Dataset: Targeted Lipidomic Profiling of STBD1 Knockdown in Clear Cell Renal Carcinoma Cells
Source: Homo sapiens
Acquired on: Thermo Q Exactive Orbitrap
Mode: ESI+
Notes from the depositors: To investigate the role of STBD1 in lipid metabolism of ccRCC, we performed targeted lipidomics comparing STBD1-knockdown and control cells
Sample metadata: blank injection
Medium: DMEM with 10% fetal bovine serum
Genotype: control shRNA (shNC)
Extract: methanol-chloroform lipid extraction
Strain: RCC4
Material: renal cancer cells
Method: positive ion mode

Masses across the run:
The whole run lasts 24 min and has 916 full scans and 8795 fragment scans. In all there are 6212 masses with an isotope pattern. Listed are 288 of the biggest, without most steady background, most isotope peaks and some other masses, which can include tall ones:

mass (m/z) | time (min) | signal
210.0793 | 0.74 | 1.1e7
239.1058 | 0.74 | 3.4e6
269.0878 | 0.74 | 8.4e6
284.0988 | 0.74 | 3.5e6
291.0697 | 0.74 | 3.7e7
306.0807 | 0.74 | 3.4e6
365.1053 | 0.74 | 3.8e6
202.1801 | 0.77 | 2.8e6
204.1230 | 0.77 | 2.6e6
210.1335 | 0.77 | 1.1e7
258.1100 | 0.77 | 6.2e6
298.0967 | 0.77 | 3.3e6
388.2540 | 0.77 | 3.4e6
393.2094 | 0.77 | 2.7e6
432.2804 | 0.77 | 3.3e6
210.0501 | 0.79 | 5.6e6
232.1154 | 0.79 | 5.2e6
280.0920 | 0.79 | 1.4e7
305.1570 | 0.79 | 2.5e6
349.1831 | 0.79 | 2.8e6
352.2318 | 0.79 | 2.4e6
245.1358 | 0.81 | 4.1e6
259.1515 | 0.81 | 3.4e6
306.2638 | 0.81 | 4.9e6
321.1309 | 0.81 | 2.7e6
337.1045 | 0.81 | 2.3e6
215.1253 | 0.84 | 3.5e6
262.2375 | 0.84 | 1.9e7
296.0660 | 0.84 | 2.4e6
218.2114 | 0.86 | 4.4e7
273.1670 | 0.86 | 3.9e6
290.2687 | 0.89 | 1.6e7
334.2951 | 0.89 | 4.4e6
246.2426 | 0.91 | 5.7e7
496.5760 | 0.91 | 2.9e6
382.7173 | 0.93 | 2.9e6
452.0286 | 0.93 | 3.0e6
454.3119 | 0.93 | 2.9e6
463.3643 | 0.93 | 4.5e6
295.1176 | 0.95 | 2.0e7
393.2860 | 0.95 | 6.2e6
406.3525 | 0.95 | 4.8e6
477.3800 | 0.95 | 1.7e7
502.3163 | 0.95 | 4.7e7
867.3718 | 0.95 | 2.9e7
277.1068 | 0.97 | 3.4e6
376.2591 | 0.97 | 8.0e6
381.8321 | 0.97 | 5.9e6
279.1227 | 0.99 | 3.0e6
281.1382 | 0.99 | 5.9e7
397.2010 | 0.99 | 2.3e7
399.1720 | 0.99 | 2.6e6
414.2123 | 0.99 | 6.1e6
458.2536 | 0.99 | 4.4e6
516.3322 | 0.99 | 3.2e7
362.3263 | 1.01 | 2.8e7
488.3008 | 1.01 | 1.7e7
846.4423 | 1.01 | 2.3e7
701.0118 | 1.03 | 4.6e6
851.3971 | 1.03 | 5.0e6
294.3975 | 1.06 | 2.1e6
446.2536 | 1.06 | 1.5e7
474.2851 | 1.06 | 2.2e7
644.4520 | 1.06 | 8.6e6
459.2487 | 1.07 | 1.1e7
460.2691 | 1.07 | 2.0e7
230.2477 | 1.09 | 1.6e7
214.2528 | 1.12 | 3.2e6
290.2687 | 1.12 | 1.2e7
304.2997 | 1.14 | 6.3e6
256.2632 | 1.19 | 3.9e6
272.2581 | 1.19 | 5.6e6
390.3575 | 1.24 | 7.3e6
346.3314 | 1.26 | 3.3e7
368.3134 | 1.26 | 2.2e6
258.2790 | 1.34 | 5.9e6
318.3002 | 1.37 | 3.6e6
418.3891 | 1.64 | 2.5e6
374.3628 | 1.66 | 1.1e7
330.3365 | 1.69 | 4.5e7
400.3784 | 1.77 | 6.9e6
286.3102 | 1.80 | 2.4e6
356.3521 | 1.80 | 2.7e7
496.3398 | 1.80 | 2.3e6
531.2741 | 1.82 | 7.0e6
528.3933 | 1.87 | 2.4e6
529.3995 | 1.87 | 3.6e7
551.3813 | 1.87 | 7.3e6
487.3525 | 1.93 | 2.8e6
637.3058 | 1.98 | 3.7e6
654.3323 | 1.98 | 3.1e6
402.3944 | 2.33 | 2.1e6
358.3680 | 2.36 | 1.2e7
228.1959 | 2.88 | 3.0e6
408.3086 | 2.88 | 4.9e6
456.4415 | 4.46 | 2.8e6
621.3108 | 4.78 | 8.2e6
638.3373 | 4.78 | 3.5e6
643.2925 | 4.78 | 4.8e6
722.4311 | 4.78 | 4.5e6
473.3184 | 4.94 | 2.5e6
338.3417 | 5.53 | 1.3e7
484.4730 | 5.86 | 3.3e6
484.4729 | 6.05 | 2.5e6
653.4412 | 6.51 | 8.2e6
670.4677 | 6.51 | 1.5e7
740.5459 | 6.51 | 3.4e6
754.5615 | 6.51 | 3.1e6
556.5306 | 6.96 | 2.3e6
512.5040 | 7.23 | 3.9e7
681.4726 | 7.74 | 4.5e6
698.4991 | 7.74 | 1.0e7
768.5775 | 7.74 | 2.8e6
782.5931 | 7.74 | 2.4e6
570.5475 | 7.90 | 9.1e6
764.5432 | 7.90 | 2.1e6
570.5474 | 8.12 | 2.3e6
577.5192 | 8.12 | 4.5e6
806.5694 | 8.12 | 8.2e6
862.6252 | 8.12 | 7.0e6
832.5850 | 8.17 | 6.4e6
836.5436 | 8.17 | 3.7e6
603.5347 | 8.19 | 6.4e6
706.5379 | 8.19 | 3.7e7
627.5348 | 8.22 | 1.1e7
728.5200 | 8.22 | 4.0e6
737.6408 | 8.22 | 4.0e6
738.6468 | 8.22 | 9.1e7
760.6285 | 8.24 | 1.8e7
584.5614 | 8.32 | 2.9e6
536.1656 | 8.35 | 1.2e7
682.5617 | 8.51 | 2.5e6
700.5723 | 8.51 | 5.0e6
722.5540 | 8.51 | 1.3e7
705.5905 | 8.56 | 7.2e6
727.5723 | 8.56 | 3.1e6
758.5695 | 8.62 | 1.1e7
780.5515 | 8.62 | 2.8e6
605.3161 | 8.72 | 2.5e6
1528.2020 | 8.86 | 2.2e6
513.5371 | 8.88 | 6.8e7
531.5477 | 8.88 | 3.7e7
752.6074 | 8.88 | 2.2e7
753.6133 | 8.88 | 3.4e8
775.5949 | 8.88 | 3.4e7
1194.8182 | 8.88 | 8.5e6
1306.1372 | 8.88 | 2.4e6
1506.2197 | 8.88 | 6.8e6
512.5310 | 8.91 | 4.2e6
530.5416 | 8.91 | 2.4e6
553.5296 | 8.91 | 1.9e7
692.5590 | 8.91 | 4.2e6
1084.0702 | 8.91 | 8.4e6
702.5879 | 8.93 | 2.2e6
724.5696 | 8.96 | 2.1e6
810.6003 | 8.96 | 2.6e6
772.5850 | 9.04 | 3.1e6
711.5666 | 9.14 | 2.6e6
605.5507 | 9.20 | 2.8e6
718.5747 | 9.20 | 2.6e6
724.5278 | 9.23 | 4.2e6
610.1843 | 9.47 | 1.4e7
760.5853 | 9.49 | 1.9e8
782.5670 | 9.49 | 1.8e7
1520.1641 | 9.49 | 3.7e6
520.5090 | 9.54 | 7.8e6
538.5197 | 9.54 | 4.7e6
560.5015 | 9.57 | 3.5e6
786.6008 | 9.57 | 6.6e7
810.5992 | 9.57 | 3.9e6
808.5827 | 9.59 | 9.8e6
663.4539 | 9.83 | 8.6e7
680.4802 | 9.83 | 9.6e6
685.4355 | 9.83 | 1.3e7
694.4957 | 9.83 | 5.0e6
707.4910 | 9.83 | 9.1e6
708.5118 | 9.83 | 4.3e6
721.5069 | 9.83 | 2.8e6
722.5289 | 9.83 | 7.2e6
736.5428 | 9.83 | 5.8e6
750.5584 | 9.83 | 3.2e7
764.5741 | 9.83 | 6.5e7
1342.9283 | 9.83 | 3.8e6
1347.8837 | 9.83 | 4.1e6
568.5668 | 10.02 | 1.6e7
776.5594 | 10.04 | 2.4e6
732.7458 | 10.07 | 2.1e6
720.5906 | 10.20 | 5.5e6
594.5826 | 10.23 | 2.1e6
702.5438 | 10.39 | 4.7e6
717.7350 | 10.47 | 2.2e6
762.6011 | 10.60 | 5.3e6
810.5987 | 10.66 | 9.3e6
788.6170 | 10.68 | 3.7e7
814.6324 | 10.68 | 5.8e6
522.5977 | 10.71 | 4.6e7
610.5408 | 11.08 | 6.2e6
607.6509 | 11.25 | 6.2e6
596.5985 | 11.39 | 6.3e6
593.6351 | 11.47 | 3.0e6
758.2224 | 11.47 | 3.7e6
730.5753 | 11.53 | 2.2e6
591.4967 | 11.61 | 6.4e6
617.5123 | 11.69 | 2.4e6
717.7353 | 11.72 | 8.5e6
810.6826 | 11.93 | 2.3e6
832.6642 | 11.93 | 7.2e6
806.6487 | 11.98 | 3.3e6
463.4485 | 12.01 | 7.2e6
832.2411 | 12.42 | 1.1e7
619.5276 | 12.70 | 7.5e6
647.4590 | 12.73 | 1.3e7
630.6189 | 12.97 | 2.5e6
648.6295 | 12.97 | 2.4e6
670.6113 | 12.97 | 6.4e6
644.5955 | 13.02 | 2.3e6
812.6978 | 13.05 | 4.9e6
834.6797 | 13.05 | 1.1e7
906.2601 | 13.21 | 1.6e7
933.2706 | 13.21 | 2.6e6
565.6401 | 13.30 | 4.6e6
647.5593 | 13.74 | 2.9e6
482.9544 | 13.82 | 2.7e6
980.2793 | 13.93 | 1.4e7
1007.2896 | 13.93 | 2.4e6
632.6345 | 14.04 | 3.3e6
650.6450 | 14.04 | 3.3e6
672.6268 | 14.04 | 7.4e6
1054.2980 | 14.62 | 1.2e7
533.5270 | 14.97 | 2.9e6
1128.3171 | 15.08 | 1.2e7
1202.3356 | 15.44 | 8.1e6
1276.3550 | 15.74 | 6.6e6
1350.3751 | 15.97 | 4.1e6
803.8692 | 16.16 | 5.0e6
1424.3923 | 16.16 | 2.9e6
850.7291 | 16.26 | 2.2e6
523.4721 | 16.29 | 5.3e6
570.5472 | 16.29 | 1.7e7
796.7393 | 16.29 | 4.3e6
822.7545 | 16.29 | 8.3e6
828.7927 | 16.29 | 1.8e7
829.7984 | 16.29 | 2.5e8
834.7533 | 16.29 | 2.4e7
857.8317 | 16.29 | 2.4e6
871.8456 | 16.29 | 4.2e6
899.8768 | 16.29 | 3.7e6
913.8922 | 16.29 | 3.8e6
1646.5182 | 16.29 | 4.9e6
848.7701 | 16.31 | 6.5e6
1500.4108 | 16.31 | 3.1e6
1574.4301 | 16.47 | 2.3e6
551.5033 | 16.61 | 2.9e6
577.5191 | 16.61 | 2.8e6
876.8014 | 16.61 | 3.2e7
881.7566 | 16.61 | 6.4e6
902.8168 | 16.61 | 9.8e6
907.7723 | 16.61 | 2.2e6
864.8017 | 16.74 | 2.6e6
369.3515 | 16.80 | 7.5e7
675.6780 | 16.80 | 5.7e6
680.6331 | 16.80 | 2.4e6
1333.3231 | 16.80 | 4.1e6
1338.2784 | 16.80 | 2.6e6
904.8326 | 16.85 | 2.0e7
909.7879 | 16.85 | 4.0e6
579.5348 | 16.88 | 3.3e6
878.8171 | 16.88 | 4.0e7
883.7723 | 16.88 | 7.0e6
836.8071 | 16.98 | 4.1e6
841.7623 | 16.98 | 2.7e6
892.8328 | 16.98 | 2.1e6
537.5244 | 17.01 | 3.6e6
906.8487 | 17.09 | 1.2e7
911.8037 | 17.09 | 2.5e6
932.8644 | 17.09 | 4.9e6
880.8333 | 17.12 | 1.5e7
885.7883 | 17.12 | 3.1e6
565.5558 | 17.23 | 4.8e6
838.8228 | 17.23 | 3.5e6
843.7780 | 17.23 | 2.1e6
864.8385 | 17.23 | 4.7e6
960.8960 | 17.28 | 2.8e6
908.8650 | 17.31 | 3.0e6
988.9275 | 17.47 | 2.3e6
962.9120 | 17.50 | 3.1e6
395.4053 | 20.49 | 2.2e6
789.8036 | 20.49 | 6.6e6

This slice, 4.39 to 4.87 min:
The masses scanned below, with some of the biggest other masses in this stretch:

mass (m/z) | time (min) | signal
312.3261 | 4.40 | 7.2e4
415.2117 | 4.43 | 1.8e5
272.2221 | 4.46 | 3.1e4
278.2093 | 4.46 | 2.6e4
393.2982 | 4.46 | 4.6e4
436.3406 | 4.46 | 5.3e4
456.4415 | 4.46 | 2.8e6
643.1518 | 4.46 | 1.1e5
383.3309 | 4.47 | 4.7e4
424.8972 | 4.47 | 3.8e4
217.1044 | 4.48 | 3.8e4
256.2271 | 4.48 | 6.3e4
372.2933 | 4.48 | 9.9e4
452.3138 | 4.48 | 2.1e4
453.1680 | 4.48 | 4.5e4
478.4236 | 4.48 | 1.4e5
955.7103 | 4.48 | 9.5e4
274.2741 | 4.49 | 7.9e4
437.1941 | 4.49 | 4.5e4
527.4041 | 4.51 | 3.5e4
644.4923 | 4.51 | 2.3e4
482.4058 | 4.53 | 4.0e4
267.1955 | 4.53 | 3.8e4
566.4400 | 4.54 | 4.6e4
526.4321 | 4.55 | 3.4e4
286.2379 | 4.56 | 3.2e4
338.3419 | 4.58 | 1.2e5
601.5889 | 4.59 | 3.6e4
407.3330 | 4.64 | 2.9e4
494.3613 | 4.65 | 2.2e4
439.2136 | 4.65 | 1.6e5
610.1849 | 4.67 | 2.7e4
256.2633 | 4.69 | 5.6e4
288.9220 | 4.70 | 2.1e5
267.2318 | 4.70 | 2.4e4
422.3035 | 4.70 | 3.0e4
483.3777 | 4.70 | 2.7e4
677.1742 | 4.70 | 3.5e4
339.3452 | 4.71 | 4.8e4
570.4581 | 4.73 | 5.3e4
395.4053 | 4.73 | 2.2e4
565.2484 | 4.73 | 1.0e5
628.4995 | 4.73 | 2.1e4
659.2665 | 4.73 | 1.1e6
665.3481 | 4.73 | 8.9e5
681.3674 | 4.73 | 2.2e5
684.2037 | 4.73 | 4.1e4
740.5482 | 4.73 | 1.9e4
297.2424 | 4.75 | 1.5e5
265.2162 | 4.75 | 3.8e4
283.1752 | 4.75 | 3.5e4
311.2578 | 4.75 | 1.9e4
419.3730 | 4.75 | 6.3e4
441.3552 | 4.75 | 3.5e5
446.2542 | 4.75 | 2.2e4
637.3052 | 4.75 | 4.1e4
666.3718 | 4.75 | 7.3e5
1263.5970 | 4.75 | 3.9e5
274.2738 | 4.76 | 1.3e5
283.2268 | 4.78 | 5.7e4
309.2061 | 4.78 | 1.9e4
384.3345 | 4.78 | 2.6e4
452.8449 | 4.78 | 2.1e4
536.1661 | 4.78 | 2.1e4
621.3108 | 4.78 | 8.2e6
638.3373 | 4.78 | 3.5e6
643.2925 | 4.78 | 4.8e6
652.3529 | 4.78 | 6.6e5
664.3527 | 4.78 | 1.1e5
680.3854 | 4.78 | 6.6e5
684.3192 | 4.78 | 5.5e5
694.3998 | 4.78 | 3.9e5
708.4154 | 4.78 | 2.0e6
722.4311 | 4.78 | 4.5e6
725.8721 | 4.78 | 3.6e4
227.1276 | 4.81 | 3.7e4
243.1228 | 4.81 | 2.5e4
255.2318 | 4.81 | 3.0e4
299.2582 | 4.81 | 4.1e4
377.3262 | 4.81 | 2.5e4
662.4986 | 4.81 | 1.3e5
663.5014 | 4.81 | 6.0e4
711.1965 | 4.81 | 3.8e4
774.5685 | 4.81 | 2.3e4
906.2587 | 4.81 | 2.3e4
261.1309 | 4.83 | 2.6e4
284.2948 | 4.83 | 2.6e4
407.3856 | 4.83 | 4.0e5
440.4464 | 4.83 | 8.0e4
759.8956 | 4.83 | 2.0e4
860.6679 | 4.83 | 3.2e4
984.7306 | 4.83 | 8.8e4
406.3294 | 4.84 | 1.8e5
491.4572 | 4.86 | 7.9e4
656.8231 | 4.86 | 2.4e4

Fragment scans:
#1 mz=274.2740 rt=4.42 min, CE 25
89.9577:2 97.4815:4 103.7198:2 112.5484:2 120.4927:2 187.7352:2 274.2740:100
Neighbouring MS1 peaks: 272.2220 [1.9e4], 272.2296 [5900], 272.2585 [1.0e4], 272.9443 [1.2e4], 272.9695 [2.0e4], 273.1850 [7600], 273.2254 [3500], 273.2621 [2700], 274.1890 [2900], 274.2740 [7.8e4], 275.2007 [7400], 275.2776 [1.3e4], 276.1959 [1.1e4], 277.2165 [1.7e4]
Tentative composition C16H36NO2+. A better scan would help confirm this.

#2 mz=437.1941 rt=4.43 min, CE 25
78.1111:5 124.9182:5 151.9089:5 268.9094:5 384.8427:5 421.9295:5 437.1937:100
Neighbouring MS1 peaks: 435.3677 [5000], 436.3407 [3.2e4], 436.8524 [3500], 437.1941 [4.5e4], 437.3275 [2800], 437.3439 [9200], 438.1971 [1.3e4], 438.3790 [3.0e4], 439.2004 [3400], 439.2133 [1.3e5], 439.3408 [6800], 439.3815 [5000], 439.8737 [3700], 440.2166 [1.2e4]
Tentative composition C24H30NaO6+. Another ion of the same compound would help confirm this.

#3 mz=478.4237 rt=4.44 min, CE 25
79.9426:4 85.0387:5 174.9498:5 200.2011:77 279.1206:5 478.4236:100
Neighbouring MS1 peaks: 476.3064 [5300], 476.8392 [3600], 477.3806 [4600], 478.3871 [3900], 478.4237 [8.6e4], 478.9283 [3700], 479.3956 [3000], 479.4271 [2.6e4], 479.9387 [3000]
The ion is C28H57NNaO3+. Another ion of the same compound would help confirm this. (p = 0.92)

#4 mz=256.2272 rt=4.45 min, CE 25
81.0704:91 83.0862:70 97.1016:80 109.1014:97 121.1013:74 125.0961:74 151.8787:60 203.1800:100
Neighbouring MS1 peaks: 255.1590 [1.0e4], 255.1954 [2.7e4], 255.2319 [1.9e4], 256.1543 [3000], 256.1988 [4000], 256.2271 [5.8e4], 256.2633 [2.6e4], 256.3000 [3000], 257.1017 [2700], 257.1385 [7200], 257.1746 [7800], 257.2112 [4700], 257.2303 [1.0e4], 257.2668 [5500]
The ion is C15H30NO2+. (p = 0.99)

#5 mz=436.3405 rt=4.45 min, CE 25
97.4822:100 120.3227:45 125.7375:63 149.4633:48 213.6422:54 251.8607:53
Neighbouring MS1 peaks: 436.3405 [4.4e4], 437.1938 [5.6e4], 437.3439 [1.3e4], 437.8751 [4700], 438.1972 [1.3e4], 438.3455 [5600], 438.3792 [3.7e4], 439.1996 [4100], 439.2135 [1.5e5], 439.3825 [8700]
Tentative composition C26H46NO4+. A better scan would help confirm this. Some main peaks are unassigned, so the spectrum may be mixed.

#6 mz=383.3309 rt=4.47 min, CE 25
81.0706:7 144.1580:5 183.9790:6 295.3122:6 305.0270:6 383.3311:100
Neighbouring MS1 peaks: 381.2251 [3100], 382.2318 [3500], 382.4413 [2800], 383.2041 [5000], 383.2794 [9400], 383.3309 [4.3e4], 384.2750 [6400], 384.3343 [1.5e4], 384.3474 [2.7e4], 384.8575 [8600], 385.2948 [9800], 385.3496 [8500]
Tentative composition C27H43O+. A better scan would help confirm this.

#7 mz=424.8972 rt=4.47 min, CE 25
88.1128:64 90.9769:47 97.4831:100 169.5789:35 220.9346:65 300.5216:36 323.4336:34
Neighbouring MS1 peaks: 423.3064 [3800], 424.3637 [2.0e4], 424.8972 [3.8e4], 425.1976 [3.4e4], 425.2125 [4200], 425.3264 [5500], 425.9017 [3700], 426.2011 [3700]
Reads as inorganic or metal-containing ion. A better scan would help confirm this. (p = 0.78) The spectrum may be mixed.

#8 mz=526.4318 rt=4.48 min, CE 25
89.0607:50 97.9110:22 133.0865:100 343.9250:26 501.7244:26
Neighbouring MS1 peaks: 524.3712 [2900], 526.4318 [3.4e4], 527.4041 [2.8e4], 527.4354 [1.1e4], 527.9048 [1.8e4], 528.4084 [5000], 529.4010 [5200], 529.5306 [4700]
Tentative composition C27H60NO8+. (p = 0.53).
Possible structures for C27H56O8 [M+NH4]+ (probability): CCCCCCCCCCCCCOCCOCCOCCOCCOCCOCCOCCO, p=0.12; other, p=0.88

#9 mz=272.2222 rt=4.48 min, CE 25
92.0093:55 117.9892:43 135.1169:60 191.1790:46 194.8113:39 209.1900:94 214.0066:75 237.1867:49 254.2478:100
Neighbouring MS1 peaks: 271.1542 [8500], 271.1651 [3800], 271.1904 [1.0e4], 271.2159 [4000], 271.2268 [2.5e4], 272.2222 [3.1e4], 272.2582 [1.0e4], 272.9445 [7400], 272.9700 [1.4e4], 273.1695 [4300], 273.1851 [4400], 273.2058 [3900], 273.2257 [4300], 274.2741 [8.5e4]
Precursor loses H2O + NH3 to 237.1867. Peaks explained: 237.1867 C15H25O2+, 135.1169 C10H15+. Tentative composition C15H30NO3+.

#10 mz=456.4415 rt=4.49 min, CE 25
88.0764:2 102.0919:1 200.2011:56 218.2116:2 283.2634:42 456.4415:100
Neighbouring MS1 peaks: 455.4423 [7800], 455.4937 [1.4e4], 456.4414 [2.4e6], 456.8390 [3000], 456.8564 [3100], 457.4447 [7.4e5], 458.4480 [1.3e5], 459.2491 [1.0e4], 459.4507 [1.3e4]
The ion is C28H58NO3+. A better scan would help confirm this. (p = 0.93).
Possible structures for C28H57NO3 [M+H]+ (probability): 6-(6-hydroxyhexylamino)hexyl 2-hexyldecanoate, CCCCCCCCC(CCCCCC)C(=O)OCCCCCCNCCCCCCO, p=0.05; CCCCCCC(C)(C(=O)OCCCCCCN(CC)CCCCO)C(C)CCCCC, p=0.04; 8-(4-hydroxybutylamino)octyl 2-hexyldecanoate, CCCCCCCCC(CCCCCC)C(=O)OCCCCCCCCNCCCCO, p=0.03; 7-(5-hydroxypentylamino)heptyl 2-hexyldecanoate, CCCCCCCCC(CCCCCC)C(=O)OCCCCCCCNCCCCCO, p=0.03; 6-[ethyl(4-hydroxybutyl)amino]hexyl 2-hexyldecanoate, CCCCCCCCC(CCCCCC)C(=O)OCCCCCCN(CC)CCCCO, p=0.03; other, p=0.82

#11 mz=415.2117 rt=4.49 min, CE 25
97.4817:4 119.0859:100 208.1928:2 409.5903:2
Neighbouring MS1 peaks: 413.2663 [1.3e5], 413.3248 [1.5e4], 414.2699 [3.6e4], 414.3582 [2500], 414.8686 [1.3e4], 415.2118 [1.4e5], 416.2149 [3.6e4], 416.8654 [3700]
[M+H]+ of C24H30O6; best candidate, uncertain: Dimethyldibenzylidene sorbitol, Cc1ccc(C2OC3COC(c4ccc(C)c(C)c4)OC3C(C(O)CO)O2)cc1C. (p = 0.58).
Possible structures for C24H30O6 [M+H]+ (probability): Dimethyldibenzylidene sorbitol, Cc1ccc(C2OC3COC(c4ccc(C)c(C)c4)OC3C(C(O)CO)O2)cc1C, p=0.58; CCc1ccc(C2OC3COC(c4ccc(CC)cc4)OC3C(C(O)CO)O2)cc1, p=0.18; other, p=0.24

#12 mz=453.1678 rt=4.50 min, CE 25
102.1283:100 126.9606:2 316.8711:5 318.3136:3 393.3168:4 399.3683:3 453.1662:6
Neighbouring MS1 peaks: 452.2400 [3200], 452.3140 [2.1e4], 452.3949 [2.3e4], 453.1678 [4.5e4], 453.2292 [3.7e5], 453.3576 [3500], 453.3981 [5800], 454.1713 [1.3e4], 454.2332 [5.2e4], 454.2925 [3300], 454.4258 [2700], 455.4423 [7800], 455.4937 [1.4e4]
Tentative composition C24H30KO6+. Another ion of the same compound would help confirm this. Some main peaks are unassigned, so the spectrum may be mixed. The spectrum may be mixed.

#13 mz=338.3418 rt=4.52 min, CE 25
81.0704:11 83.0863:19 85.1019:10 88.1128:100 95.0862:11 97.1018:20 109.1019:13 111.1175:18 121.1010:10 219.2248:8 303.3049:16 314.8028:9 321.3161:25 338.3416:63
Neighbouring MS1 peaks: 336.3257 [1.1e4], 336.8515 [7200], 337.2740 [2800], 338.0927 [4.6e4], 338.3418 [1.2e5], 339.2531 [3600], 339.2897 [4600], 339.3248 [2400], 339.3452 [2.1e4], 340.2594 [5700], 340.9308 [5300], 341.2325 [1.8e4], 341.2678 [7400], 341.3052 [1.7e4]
Precursor loses NH3 to 321.3161, H2O + NH3 to 303.3049. Assigned product ions: 321.3161 C22H41O+, 97.1018 C7H13+, 88.1128 C5H14N+, 83.0863 C6H11+. Probably FA 22:1 amide, C22H43NO, as [M+H]+. (p = 0.82)

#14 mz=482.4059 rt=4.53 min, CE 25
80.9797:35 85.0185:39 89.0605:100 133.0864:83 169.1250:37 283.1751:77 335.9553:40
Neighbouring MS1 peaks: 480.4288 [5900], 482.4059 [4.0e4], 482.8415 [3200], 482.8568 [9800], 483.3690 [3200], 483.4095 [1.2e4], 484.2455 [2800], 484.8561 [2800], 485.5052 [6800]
Ion C25H56NO7+, likely [M+NH4]+ of C25H52O7; structure open.

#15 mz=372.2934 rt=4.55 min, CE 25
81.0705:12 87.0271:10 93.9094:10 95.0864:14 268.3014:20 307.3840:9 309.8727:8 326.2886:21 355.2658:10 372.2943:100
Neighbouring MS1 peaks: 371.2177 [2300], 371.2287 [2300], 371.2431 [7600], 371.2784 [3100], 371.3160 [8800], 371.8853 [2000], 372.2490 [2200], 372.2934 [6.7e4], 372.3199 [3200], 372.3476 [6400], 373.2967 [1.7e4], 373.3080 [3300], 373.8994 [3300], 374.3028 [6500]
Precursor loses CH2O2 to 326.2886. Tentative composition C21H42NO2S+. (p = 0.76).
Possible structures for C21H41NO2S [M+H]+ (probability): 2-(octadec-9-enylamino)-3-sulfanylpropanoic acid, CCCCCCCCC=CCCCCCCCCNC(CS)C(=O)O, p=0.17; CCCCCCCCCCC1C(=O)OC1CCCSCCCN(C)C, p=0.07; 2-amino-3-octadec-9-enylsulfanylpropanoic acid, CCCCCCCCC=CCCCCCCCCSCC(N)C(=O)O, p=0.03; other, p=0.73

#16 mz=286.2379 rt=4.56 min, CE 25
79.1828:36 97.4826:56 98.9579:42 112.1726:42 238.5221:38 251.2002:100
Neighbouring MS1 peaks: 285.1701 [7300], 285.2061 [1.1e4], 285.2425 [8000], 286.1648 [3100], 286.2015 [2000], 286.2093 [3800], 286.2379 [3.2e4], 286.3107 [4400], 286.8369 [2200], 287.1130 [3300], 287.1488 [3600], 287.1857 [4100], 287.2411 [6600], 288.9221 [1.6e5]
The ion is C16H32NO3+. A better scan would help confirm this. Some main peaks are unassigned, so the spectrum may be mixed.

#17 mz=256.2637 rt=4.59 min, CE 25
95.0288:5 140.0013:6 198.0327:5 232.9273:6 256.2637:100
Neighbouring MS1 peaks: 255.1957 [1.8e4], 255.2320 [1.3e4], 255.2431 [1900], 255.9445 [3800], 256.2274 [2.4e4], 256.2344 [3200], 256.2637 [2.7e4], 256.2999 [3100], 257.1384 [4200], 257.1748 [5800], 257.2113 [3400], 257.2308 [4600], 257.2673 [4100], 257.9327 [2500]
Tentative composition C16H34NO+. The spectrum may be mixed.

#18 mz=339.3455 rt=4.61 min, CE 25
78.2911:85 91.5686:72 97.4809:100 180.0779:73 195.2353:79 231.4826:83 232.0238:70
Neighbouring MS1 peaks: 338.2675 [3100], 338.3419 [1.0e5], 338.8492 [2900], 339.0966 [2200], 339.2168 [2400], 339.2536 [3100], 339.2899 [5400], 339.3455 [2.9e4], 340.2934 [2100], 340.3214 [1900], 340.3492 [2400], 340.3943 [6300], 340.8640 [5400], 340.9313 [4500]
The ion is C22H44NO+. What was isolated is the M+1 isotope of that ion.

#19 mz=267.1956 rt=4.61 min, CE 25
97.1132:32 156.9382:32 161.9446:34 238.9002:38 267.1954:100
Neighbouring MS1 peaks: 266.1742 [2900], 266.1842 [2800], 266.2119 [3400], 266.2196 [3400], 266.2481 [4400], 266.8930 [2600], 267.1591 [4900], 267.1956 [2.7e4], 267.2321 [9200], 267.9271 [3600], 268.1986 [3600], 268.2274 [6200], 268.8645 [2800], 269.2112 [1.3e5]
Tentative composition C16H27O3+. A better scan would help confirm this.

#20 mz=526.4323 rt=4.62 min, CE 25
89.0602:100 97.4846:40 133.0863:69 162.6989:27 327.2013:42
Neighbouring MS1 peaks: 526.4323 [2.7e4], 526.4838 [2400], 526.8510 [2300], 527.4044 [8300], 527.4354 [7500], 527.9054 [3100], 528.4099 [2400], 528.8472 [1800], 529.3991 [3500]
Ion C27H60NO8+, likely [M+NH4]+ of C27H56O8; structure open. (p = 0.98) Likely class: Organooxygen compounds.

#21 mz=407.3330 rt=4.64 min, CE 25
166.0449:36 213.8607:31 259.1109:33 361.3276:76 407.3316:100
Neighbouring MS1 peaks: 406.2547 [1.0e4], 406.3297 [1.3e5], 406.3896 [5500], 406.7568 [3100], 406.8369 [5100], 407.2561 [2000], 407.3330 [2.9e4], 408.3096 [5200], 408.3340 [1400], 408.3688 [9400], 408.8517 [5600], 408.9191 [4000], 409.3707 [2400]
Tentative composition C23H45NNaO3+. What was isolated is the M+1 isotope of that ion.

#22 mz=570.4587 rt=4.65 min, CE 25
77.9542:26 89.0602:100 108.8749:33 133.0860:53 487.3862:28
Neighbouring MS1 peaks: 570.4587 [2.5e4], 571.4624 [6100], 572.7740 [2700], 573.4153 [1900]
Fragment formulas: 133.0860 C6H13O3+, 89.0602 C4H9O2+. Tentative composition C29H64NO9+. (p = 0.53)

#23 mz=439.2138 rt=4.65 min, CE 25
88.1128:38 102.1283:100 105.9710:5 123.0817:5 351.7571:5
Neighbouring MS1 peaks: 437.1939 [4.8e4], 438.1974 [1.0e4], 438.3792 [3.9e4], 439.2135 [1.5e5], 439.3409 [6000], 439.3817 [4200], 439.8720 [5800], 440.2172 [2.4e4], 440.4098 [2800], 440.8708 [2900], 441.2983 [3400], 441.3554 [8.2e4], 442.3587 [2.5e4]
Fragments with one fitting formula: 102.1283 C6H16N+, 88.1128 C5H14N+.

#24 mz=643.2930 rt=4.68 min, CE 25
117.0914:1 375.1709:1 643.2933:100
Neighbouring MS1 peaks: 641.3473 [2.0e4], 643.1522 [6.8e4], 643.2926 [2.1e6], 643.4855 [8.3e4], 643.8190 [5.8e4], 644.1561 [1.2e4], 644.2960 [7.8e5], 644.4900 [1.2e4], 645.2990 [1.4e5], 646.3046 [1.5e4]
Ion C33H50NaO7P2+, likely [M+Na]+ of C33H50O7P2; structure open. (p = 0.89) Likely class: Benzene and substituted derivatives. Another ion of the same compound would help confirm this.

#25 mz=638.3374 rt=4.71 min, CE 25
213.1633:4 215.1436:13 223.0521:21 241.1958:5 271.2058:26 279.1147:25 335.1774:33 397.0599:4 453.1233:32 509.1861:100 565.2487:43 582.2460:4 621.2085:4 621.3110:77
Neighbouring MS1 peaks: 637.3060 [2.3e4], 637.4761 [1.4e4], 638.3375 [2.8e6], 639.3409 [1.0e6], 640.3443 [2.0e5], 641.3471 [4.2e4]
Appears at about the same time as scan 24, and together they fit one molecule, C33H50O7P2, as [M+Na]+ there and [M+NH4]+ here. That would make the ion C33H54NO7P2+.

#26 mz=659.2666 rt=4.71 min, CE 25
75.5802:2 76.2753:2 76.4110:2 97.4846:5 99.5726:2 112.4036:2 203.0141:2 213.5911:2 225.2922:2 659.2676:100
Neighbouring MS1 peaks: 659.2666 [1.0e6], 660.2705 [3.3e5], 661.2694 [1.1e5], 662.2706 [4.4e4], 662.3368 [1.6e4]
Elutes with scan 24, and the two masses fit one molecule, C33H50O7P2, as [M+Na]+ there and [M+K]+ here. So this ion is probably C33H50KO7P2+.

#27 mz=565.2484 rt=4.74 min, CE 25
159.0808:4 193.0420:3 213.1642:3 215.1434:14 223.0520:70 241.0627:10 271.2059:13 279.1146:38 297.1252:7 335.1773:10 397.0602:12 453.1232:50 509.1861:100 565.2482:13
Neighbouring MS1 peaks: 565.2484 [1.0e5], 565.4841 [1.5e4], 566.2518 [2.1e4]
Tentative composition C29H43O7P2+.

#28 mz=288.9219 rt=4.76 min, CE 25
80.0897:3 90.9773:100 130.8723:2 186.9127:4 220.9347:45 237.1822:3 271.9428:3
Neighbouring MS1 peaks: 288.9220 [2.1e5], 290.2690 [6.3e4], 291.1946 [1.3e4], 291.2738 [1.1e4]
Reads as inorganic or metal-containing ion. (p = 0.80)

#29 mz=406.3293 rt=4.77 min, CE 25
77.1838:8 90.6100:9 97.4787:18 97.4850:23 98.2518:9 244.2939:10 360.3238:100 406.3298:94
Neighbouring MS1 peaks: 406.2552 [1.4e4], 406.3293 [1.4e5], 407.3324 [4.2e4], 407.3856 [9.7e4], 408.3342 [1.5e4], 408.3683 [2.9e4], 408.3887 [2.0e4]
Tentative composition C23H45NNaO3+. A better scan would help confirm this.

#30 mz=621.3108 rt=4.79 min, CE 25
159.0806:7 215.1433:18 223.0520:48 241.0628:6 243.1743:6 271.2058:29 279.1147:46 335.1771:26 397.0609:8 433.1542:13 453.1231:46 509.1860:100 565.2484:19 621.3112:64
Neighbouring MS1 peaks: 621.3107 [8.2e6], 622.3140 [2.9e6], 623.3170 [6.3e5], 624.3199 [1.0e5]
Elutes with scan 24, and together they fit one molecule, C33H50O7P2, as [M+Na]+ there and [M+H]+ here. That would make the ion C33H51O7P2+.

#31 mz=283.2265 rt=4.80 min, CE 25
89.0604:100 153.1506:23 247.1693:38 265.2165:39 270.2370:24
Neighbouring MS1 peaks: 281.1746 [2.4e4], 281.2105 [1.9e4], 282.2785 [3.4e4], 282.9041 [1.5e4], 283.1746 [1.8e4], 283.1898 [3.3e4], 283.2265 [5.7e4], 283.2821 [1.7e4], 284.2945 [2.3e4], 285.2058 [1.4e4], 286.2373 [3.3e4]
Precursor loses H2O to 265.2165. Tentative composition C17H31O3+. The spectrum may be mixed.

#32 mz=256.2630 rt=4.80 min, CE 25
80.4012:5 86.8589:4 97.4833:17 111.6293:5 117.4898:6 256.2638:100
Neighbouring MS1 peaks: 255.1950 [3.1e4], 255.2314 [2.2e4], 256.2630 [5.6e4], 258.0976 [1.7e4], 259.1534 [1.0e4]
Tentative composition C16H34NO+. A better scan would help confirm this.

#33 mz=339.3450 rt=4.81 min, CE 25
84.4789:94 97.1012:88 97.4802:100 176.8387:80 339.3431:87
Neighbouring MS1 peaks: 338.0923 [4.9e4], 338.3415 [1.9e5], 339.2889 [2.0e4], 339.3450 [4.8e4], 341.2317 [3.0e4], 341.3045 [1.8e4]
The ion is C22H44NO+. What was isolated is the M+1 isotope of that ion.

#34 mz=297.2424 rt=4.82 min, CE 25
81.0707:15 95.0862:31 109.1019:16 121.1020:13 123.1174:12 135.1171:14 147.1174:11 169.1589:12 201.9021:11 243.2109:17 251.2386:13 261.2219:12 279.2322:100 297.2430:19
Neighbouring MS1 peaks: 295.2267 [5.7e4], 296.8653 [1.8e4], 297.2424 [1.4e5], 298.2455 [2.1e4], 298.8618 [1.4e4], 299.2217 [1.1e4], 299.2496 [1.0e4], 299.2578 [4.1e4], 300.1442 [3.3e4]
Precursor loses H2O to 279.2322, 2 H2O to 261.2219, CH2O2 to 251.2386, 3 H2O to 243.2109. The ion is C18H33O3+. (p = 1.00)

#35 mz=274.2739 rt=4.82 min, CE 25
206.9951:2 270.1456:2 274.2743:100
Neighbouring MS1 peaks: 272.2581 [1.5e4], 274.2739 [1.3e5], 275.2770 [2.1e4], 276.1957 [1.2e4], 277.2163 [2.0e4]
Tentative composition C16H36NO2+. A better scan would help confirm this.

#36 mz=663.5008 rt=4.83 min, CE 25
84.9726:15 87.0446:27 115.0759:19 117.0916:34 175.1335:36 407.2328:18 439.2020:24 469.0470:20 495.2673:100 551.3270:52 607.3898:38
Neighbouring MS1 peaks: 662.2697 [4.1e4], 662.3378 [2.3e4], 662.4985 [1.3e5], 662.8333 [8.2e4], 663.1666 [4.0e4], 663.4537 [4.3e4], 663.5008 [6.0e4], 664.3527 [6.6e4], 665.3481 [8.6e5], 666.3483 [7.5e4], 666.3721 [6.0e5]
Fragments with one fitting formula: 117.0916 C6H13O2+, 115.0759 C6H11O2+, 87.0446 C4H7O2+. The spectrum may be mixed.

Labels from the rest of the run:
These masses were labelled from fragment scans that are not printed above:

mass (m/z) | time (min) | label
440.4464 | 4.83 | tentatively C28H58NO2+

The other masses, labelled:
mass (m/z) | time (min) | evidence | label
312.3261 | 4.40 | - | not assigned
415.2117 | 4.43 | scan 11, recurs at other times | tentatively Dimethyldibenzylidene sorbitol, C24H30O6 [M+H]+ (perhaps background, or a peak's tail)
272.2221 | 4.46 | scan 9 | tentatively C15H30NO3+
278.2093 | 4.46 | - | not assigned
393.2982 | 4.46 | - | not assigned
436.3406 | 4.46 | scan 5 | tentatively C26H46NO4+ (the spectrum may be mixed)
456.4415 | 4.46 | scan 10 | probably C28H58NO3+
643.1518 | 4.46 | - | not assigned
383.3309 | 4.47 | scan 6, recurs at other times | tentatively C27H43O+ (perhaps background, or a peak's tail)
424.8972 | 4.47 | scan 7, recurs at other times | probably an inorganic or metal-containing ion (perhaps background, or a peak's tail)
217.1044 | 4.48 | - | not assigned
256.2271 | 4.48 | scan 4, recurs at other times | C15H30NO2+ (perhaps background, or a peak's tail)
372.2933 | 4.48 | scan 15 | tentatively C21H42NO2S+
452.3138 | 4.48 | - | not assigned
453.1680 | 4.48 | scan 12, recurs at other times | tentatively C24H30KO6+ (the spectrum may be mixed) (perhaps background, or a peak's tail)
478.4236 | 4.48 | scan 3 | probably C28H57NNaO3+
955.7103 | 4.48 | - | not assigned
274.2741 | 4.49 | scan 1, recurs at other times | tentatively C16H36NO2+ (perhaps background, or a peak's tail)
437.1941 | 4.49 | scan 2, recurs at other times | tentatively C24H30NaO6+ (perhaps background, or a peak's tail)
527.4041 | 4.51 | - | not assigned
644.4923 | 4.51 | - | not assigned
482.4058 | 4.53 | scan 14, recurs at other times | probably C25H52O7 [M+NH4]+ (perhaps background, or a peak's tail)
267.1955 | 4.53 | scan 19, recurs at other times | tentatively C16H27O3+ (perhaps background, or a peak's tail)
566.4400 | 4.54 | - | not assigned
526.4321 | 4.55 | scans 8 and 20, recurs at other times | probably C27H56O8 [M+NH4]+ (perhaps background, or a peak's tail)
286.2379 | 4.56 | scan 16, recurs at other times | probably C16H32NO3+ (the spectrum may be mixed) (perhaps background, or a peak's tail)
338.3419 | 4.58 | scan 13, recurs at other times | likely FA 22:1 amide, C22H43NO [M+H]+, usually a lab contaminant (perhaps background, or a peak's tail)
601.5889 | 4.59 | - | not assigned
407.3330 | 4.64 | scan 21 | perhaps an isotope peak of C23H45NNaO3+
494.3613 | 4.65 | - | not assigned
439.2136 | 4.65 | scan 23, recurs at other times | not assigned (perhaps background, or a peak's tail)
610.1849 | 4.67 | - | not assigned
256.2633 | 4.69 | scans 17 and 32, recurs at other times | tentatively C16H34NO+ (the spectrum may be mixed) (perhaps background, or a peak's tail)
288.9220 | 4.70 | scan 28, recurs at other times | probably an inorganic or metal-containing ion (perhaps background, or a peak's tail)
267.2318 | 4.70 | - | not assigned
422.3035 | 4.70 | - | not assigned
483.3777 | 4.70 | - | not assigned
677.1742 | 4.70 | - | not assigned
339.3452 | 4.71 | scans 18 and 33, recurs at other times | perhaps an isotope peak of C22H44NO+ (perhaps background, or a peak's tail)
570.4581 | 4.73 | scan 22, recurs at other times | tentatively C29H64NO9+ (perhaps background, or a peak's tail)
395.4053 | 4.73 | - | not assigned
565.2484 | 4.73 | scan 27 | tentatively C29H43O7P2+
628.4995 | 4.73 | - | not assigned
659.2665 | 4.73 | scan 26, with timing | probably [M+K]+ of the molecule that gives 621.3108 (C33H50O7P2)
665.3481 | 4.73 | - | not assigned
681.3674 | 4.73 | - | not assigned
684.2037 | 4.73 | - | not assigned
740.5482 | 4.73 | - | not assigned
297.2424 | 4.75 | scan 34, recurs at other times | C18H33O3+ (perhaps background, or a peak's tail)
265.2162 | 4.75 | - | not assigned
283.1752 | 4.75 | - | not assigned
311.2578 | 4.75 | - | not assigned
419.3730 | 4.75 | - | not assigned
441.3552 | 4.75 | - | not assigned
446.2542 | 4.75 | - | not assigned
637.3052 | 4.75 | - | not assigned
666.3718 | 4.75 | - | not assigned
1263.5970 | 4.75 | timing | probably [2M+Na]+ of the molecule that gives 621.3108 (C33H50O7P2)
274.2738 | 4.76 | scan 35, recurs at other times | tentatively C16H36NO2+ (perhaps background, or a peak's tail)
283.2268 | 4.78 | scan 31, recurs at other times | tentatively C17H31O3+ (the spectrum may be mixed) (perhaps background, or a peak's tail)
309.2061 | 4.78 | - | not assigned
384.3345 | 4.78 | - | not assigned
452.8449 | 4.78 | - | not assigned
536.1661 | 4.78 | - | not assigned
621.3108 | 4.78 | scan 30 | probably C33H50O7P2 [M+H]+
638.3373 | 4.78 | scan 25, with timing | probably [M+NH4]+ of the molecule that gives 621.3108 (C33H50O7P2)
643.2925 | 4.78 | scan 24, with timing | probably [M+Na]+ of the molecule that gives 621.3108 (C33H50O7P2)
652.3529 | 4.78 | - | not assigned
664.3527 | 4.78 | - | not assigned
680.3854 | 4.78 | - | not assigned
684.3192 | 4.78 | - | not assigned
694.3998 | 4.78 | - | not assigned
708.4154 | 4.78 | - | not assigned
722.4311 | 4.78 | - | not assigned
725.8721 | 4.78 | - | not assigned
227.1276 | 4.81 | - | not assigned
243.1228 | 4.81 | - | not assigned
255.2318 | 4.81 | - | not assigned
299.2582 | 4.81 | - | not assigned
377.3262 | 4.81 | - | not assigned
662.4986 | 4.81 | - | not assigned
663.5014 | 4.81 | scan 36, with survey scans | probably an isotope peak of 662.4986
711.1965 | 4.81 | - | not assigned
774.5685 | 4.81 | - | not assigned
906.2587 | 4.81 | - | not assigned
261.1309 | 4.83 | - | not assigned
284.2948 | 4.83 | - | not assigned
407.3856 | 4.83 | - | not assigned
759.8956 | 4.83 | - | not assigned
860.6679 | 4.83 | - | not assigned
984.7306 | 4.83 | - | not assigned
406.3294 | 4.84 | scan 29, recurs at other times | tentatively C23H45NNaO3+ (perhaps background, or a peak's tail)
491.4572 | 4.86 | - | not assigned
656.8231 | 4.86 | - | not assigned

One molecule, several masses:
- At 4.78 min, 5 masses probably come from one molecule, C33H50O7P2: 621.3108 [M+H]+, 643.2925 [M+Na]+, 638.3373 [M+NH4]+, 659.2665 [M+K]+ and 1263.5970 [2M+Na]+.